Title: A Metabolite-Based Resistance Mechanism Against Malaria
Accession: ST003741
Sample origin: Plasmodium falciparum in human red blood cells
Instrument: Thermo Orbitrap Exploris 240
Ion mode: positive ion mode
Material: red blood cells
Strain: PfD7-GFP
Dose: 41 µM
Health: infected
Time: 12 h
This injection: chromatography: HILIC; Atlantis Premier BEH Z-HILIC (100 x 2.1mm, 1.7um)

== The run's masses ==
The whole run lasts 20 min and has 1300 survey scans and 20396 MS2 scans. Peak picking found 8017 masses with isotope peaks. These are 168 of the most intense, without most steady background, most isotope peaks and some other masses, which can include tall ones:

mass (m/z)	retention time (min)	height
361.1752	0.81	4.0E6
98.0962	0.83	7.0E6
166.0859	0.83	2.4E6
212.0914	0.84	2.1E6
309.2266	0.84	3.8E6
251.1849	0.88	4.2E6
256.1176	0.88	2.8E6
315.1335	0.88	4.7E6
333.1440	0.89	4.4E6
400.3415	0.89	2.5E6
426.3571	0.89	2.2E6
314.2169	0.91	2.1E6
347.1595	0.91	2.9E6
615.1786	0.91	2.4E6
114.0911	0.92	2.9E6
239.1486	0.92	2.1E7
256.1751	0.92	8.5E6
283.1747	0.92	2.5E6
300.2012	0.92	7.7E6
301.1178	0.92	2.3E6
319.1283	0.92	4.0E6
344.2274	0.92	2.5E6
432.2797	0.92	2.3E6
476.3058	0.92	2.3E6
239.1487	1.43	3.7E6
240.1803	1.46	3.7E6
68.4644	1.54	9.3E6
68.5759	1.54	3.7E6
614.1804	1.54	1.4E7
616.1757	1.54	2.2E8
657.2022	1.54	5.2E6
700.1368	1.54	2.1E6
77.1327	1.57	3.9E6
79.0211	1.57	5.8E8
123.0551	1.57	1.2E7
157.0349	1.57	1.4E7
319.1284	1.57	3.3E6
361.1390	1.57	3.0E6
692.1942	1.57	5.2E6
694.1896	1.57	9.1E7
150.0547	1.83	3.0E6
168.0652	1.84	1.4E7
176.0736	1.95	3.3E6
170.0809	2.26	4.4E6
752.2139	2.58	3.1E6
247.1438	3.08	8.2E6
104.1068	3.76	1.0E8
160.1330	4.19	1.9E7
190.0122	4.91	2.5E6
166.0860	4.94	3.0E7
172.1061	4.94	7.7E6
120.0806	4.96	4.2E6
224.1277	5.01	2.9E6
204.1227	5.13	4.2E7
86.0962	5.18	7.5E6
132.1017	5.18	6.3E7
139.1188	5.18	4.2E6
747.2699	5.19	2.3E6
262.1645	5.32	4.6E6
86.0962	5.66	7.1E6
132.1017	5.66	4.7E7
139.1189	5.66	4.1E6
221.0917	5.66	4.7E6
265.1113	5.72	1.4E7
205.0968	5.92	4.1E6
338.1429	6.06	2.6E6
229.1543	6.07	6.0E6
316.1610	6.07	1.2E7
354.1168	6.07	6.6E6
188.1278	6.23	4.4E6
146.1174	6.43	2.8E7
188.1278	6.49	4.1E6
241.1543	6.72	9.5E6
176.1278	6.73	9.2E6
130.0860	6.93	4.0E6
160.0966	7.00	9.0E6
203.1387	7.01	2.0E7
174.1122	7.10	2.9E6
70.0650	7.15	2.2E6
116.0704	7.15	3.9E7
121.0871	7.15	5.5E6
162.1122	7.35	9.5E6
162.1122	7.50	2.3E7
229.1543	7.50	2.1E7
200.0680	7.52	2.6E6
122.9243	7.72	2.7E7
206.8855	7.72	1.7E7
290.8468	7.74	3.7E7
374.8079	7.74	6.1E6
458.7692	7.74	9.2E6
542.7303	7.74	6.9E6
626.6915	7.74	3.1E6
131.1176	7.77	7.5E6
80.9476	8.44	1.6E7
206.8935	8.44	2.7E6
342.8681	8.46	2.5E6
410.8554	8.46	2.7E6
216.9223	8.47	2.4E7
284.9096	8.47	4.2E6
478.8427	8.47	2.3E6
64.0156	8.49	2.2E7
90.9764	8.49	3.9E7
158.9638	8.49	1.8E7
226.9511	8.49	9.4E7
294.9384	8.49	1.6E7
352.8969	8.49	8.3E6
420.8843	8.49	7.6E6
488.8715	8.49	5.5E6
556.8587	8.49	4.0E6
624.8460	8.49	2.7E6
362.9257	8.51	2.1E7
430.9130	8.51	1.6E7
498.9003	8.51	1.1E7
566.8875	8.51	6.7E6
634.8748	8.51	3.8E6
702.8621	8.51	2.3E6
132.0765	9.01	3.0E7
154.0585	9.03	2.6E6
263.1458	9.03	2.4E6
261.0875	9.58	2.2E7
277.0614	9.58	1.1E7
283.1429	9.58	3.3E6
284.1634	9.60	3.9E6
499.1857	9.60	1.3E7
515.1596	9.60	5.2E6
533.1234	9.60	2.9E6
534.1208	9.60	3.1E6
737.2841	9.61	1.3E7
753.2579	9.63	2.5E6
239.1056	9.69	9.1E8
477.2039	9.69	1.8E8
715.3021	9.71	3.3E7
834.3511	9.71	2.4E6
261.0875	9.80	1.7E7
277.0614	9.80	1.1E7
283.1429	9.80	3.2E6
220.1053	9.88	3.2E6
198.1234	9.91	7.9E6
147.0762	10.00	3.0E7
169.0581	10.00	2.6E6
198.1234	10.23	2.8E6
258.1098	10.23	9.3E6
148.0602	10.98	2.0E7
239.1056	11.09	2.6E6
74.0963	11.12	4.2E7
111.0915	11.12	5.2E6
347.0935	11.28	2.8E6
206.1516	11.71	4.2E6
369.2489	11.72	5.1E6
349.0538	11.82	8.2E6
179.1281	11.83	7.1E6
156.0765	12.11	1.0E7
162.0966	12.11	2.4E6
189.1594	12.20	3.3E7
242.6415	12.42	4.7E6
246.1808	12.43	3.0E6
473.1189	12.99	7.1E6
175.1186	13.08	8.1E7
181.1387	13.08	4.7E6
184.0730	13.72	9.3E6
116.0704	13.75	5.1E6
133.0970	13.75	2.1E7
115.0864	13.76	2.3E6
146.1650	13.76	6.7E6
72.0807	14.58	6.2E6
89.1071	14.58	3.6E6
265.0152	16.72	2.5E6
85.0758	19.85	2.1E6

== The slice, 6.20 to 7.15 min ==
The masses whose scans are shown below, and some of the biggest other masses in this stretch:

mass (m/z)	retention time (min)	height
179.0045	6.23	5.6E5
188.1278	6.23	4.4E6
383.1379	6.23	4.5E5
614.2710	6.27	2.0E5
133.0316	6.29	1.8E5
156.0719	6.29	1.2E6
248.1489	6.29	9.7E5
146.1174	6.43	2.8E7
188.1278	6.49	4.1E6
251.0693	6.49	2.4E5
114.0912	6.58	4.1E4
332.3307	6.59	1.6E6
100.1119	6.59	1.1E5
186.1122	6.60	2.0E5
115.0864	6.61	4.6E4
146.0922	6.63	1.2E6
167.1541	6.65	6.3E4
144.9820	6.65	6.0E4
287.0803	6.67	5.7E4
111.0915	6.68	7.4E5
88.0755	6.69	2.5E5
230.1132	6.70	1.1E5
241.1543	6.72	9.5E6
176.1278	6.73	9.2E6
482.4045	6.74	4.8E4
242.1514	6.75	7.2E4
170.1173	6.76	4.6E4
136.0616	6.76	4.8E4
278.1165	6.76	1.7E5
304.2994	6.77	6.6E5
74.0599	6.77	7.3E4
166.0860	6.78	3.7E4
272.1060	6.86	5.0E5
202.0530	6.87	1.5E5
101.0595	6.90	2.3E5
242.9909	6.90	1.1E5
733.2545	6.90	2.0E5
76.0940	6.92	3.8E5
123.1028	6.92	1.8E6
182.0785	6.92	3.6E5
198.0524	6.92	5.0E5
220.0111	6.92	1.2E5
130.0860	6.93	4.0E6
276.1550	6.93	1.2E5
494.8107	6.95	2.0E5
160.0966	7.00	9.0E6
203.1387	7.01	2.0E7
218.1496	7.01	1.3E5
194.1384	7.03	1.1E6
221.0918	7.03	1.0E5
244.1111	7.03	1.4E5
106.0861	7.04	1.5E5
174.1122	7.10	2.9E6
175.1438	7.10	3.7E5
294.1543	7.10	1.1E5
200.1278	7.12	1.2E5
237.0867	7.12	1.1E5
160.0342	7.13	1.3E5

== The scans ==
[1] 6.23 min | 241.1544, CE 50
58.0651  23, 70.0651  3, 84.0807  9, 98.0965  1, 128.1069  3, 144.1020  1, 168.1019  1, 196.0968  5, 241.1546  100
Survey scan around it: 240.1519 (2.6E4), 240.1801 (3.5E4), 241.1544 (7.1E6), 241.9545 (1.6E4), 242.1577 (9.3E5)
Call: Ion formula C12H21N2O3+; adduct and structure open. Estimated probability 1.00. Likely class: Carboxylic acids and derivatives.
Peaks: 241.1546 C12H21N2O3+ (precursor); 196.0968 C10H14NO3+ (loss of C2H7N); 168.1019 C9H14NO2+ (loss of C3H7NO); 128.1069 C7H14NO+ (loss of C5H7NO2); 98.0965 C6H12N+ (loss of C6H9NO3); 84.0807 C5H10N+ (loss of C7H11NO3); 70.0651 C4H8N+ (loss of C8H13NO3); 58.0651 C3H8N+ (loss of C9H13NO3)

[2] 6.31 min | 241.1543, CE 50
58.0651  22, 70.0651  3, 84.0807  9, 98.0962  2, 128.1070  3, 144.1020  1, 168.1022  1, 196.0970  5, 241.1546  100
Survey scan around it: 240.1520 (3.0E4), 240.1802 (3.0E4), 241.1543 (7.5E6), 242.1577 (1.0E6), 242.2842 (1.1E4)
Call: Ion formula C12H21N2O3+; adduct and structure open. Estimated probability 1.00. Likely class: Carboxylic acids and derivatives.
Peaks: 241.1546 C12H21N2O3+ (precursor); 196.0970 C10H14NO3+ (loss of C2H7N); 144.1020 C7H14NO2+ (loss of C5H7NO); 128.1070 C7H14NO+ (loss of C5H7NO2); 98.0962 C6H12N+ (loss of C6H9NO3); 84.0807 C5H10N+ (loss of C7H11NO3); 70.0651 C4H8N+ (loss of C8H13NO3); 58.0651 C3H8N+ (loss of C9H13NO3)

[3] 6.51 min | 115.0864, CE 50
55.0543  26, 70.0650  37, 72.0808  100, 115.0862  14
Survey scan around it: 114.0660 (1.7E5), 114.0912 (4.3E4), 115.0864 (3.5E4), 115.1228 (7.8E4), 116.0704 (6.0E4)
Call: Likely formula C5H10N2O ([M+H]+, ion C5H11N2O+). Estimated probability 0.90. The spectrum may be mixed.
Peaks: 115.0862 C5H11N2O+ (precursor); 72.0808 C4H10N+ (loss of HNCO); 70.0650 C4H8N+ (loss of CH3NO); 55.0543 C4H7+ (loss of CH4N2O)

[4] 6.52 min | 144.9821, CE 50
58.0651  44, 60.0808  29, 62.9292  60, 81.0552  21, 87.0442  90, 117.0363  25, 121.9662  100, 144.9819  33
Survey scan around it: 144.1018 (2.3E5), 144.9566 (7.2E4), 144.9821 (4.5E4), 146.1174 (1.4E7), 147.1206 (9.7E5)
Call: Likely inorganic or metal-containing ion. A better scan would help confirm this. Estimated probability 0.78. The spectrum may be mixed.

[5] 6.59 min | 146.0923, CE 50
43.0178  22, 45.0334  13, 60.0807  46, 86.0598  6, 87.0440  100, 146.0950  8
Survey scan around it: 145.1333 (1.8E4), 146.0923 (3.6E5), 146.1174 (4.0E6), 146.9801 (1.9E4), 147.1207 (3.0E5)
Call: Tentative: 4-guanidinobutanoic acid (C5H11N3O2, [M+H]+), N=C(N)NCCCC(=O)O, or a close isomer.
Peaks: 87.0440 C4H7O2+ (loss of CH5N3); 86.0598 C4H8NO+ (loss of CH4N2O); 45.0334 C2H5O+ (loss of C3H7N3O); 43.0178 C2H3O+ (loss of C3H9N3O)

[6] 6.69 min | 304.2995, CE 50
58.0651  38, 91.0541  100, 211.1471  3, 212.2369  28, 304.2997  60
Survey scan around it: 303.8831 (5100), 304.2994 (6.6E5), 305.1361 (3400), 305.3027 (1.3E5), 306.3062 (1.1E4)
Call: Benzododecinium, CCCCCCCCCCCC[N+](C)(C)Cc1ccccc1 or a close isomer (C21H38N, [M]+). Estimated probability 0.97. Likely class: Benzene and substituted derivatives.
Peaks: 304.2997 C21H38N+ (precursor); 212.2369 C14H30N+ (loss of C7H8); 91.0541 C7H7+; 58.0651 C3H8N+

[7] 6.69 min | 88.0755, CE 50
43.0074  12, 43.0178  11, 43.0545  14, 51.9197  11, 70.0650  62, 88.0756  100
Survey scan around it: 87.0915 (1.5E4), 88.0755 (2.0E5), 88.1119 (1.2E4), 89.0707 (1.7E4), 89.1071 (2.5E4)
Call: Ion formula C4H10NO+; adduct and structure open. May be an in-source fragment. Estimated probability 0.99.
Peaks: 88.0756 C4H10NO+ (precursor); 70.0650 C4H8N+ (loss of H2O); 43.0545 C3H7+ (loss of CH3NO); 43.0178 C2H3O+ (loss of C2H7N)

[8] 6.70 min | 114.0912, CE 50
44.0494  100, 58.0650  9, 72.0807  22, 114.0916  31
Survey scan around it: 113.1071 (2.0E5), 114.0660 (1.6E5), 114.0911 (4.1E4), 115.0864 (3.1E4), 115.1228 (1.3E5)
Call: Ion formula C6H12NO+; adduct and structure open. Estimated probability 0.97.
Peaks: 114.0916 C6H12NO+ (precursor); 72.0807 C4H10N+ (loss of C2H2O); 58.0650 C3H8N+ (loss of C3H4O); 44.0494 C2H6N+ (loss of C4H6O)

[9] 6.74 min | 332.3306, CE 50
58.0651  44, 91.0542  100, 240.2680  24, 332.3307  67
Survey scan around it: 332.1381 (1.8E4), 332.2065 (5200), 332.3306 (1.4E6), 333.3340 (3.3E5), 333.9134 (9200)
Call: Ion formula C23H42N+; adduct and structure open. Estimated probability 1.00. Likely class: Benzene and substituted derivatives.
Peaks: 240.2680 C16H34N+ (loss of C7H8); 91.0542 C7H7+; 58.0651 C3H8N+

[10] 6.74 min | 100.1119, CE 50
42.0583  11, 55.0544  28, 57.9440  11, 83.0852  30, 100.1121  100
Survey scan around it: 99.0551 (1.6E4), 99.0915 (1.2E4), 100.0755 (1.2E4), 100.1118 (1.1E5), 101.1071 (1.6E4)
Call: Ion formula C6H14N+; adduct and structure open. Estimated probability 1.00.
Peaks: 100.1121 C6H14N+ (precursor); 83.0852 C6H11+ (loss of NH3); 55.0544 C4H7+ (loss of C2H7N)

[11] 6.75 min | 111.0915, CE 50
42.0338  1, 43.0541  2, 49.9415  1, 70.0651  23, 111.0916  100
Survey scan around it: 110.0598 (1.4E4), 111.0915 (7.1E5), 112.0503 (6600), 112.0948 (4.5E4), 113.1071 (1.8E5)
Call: Ion formula C6H11N2+; adduct and structure open. Estimated probability 0.99.
Peaks: 111.0916 C6H11N2+ (precursor); 70.0651 C4H8N+ (loss of C2H3N); 43.0541 C3H7+ (loss of C3H4N2); 42.0338 C2H4N+ (loss of C4H7N)

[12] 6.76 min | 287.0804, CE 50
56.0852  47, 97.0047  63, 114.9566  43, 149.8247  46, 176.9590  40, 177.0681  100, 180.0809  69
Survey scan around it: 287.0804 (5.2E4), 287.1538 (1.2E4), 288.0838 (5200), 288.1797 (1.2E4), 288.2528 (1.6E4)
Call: Ion formula C9H21O6P2+; adduct and structure open. A better scan would help confirm this.

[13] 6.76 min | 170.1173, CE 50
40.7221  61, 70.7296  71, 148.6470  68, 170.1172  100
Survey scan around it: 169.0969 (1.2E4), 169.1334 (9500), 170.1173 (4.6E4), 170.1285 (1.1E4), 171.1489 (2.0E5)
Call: Ion formula probably C9H16NO2+. A better scan would help confirm this. Some main peaks are unassigned, so the spectrum may be mixed.

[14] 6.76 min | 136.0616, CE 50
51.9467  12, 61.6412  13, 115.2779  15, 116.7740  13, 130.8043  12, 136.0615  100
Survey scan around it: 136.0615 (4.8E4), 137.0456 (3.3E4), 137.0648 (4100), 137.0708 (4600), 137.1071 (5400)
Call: Ion formula C5H6N5+; adduct and structure open. A better scan would help confirm this.

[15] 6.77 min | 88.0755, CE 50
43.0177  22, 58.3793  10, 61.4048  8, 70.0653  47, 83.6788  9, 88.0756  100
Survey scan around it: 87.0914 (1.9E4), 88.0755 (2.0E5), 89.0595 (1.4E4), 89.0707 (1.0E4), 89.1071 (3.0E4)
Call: Ion formula C4H10NO+; adduct and structure open. May be an in-source fragment. Estimated probability 1.00.
Peaks: 88.0756 C4H10NO+ (precursor); 70.0653 C4H8N+ (loss of H2O); 43.0177 C2H3O+ (loss of C2H7N)

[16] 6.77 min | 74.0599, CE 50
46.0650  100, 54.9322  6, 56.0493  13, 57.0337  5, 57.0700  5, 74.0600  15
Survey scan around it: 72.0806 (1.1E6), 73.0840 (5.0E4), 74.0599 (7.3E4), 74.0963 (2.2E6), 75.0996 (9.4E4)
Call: Likely formula C3H7NO ([M+H]+, ion C3H8NO+). Estimated probability 0.98. The spectrum may be mixed.
Chance of each structure for C3H7NO [M+H]+: Dimethylformamide, CN(C)C=O: 49%; N-Methylacetamide, CNC(C)=O: 11%; not listed: 40%
Peaks: 74.0600 C3H8NO+ (precursor); 57.0337 C3H5O+ (loss of NH3); 56.0493 C3H6N+ (loss of H2O); 46.0650 C2H8N+ (loss of CO)

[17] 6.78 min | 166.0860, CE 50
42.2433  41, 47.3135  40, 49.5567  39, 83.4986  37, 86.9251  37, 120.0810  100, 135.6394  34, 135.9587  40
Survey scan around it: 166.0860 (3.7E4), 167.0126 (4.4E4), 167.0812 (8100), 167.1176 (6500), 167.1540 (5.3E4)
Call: Likely formula C9H11NO2 ([M+H]+, ion C9H12NO2+). Some main peaks are unassigned, so the spectrum may be mixed.

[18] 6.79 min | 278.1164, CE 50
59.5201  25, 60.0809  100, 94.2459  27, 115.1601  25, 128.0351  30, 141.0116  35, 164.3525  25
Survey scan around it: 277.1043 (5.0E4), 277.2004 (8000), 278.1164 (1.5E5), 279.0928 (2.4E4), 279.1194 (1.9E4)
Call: Ion formula probably C10H20N3O4S+. A better scan would help confirm this. Estimated probability 0.75.
Peaks: 141.0116 C5H5N2OS+; 60.0809 C3H10N+

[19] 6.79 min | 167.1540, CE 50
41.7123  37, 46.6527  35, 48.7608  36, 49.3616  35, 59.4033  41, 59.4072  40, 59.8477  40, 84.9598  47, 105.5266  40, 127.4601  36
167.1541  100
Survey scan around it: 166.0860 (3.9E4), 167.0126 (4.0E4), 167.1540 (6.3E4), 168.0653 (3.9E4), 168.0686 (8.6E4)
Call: Ion formula probably C10H19N2+. Another ion of the same compound would help confirm this. Some main peaks are unassigned, so the spectrum may be mixed.

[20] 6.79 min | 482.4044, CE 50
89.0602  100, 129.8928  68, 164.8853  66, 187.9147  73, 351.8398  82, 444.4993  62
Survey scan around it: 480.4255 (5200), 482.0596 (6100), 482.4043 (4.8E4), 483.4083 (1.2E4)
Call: Ion formula probably C25H56NO7+. A better scan would help confirm this. Some main peaks are unassigned, so the spectrum may be mixed.

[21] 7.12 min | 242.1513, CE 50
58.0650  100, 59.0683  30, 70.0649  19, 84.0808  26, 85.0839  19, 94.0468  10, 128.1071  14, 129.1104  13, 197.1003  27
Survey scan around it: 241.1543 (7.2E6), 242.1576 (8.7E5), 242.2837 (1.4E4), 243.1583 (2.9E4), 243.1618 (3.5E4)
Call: No formula scored well. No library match. The spectrum may be mixed.

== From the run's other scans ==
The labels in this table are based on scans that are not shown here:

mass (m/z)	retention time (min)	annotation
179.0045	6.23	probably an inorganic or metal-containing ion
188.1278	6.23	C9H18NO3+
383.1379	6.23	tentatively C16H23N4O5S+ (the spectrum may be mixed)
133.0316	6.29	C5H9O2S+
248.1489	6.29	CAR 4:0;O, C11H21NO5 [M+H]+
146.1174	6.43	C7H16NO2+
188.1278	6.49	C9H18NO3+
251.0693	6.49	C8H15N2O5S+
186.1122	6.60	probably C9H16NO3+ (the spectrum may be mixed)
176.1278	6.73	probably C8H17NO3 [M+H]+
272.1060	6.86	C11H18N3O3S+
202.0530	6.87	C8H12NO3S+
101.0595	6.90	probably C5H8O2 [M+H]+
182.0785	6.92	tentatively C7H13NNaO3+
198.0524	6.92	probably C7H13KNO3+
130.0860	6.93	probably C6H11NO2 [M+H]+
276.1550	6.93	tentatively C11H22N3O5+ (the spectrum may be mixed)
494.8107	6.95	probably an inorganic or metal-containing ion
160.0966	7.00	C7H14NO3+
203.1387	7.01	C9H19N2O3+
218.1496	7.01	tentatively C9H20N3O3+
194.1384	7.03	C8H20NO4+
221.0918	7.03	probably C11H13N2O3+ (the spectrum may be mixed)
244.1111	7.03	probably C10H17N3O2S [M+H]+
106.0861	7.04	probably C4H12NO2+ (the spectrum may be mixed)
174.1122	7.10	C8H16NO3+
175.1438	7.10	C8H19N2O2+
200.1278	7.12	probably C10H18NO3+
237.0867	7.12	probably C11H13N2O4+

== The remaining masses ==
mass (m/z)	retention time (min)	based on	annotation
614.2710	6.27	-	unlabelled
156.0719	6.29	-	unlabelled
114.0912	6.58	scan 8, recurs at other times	C6H12NO+ (perhaps background, or a peak's tail)
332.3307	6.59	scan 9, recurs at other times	C23H42N+ (perhaps background, or a peak's tail)
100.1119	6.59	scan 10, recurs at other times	C6H14N+ (perhaps background, or a peak's tail)
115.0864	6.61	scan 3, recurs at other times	probably C5H10N2O [M+H]+ (the spectrum may be mixed) (perhaps background, or a peak's tail)
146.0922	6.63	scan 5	tentatively 4-guanidinobutanoic acid or an isomer, C5H11N3O2 [M+H]+
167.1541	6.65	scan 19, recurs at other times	tentatively C10H19N2+ (the spectrum may be mixed) (perhaps background, or a peak's tail)
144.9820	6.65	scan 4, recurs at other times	probably an inorganic or metal-containing ion (perhaps background, or a peak's tail)
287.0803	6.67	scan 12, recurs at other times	probably C9H21O6P2+ (perhaps background, or a peak's tail)
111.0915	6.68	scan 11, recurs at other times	C6H11N2+ (perhaps background, or a peak's tail)
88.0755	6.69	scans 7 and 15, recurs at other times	C4H10NO+ (perhaps background, or a peak's tail)
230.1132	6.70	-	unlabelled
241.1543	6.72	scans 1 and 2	C12H21N2O3+
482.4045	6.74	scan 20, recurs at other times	tentatively C25H56NO7+ (the spectrum may be mixed) (perhaps background, or a peak's tail)
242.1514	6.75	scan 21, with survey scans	probably an isotope peak of 241.1543
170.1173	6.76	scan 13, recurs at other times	tentatively C9H16NO2+ (the spectrum may be mixed) (perhaps background, or a peak's tail)
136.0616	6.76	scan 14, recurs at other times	probably C5H6N5+ (perhaps background, or a peak's tail)
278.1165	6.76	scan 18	tentatively C10H20N3O4S+
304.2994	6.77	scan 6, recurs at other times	Benzododecinium or an isomer, C21H38N [M]+, usually a lab contaminant (perhaps background, or a peak's tail)
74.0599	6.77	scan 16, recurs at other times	probably C3H7NO [M+H]+ (the spectrum may be mixed) (perhaps background, or a peak's tail)
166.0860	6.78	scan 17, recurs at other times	probably C9H11NO2 [M+H]+ (the spectrum may be mixed) (perhaps background, or a peak's tail)
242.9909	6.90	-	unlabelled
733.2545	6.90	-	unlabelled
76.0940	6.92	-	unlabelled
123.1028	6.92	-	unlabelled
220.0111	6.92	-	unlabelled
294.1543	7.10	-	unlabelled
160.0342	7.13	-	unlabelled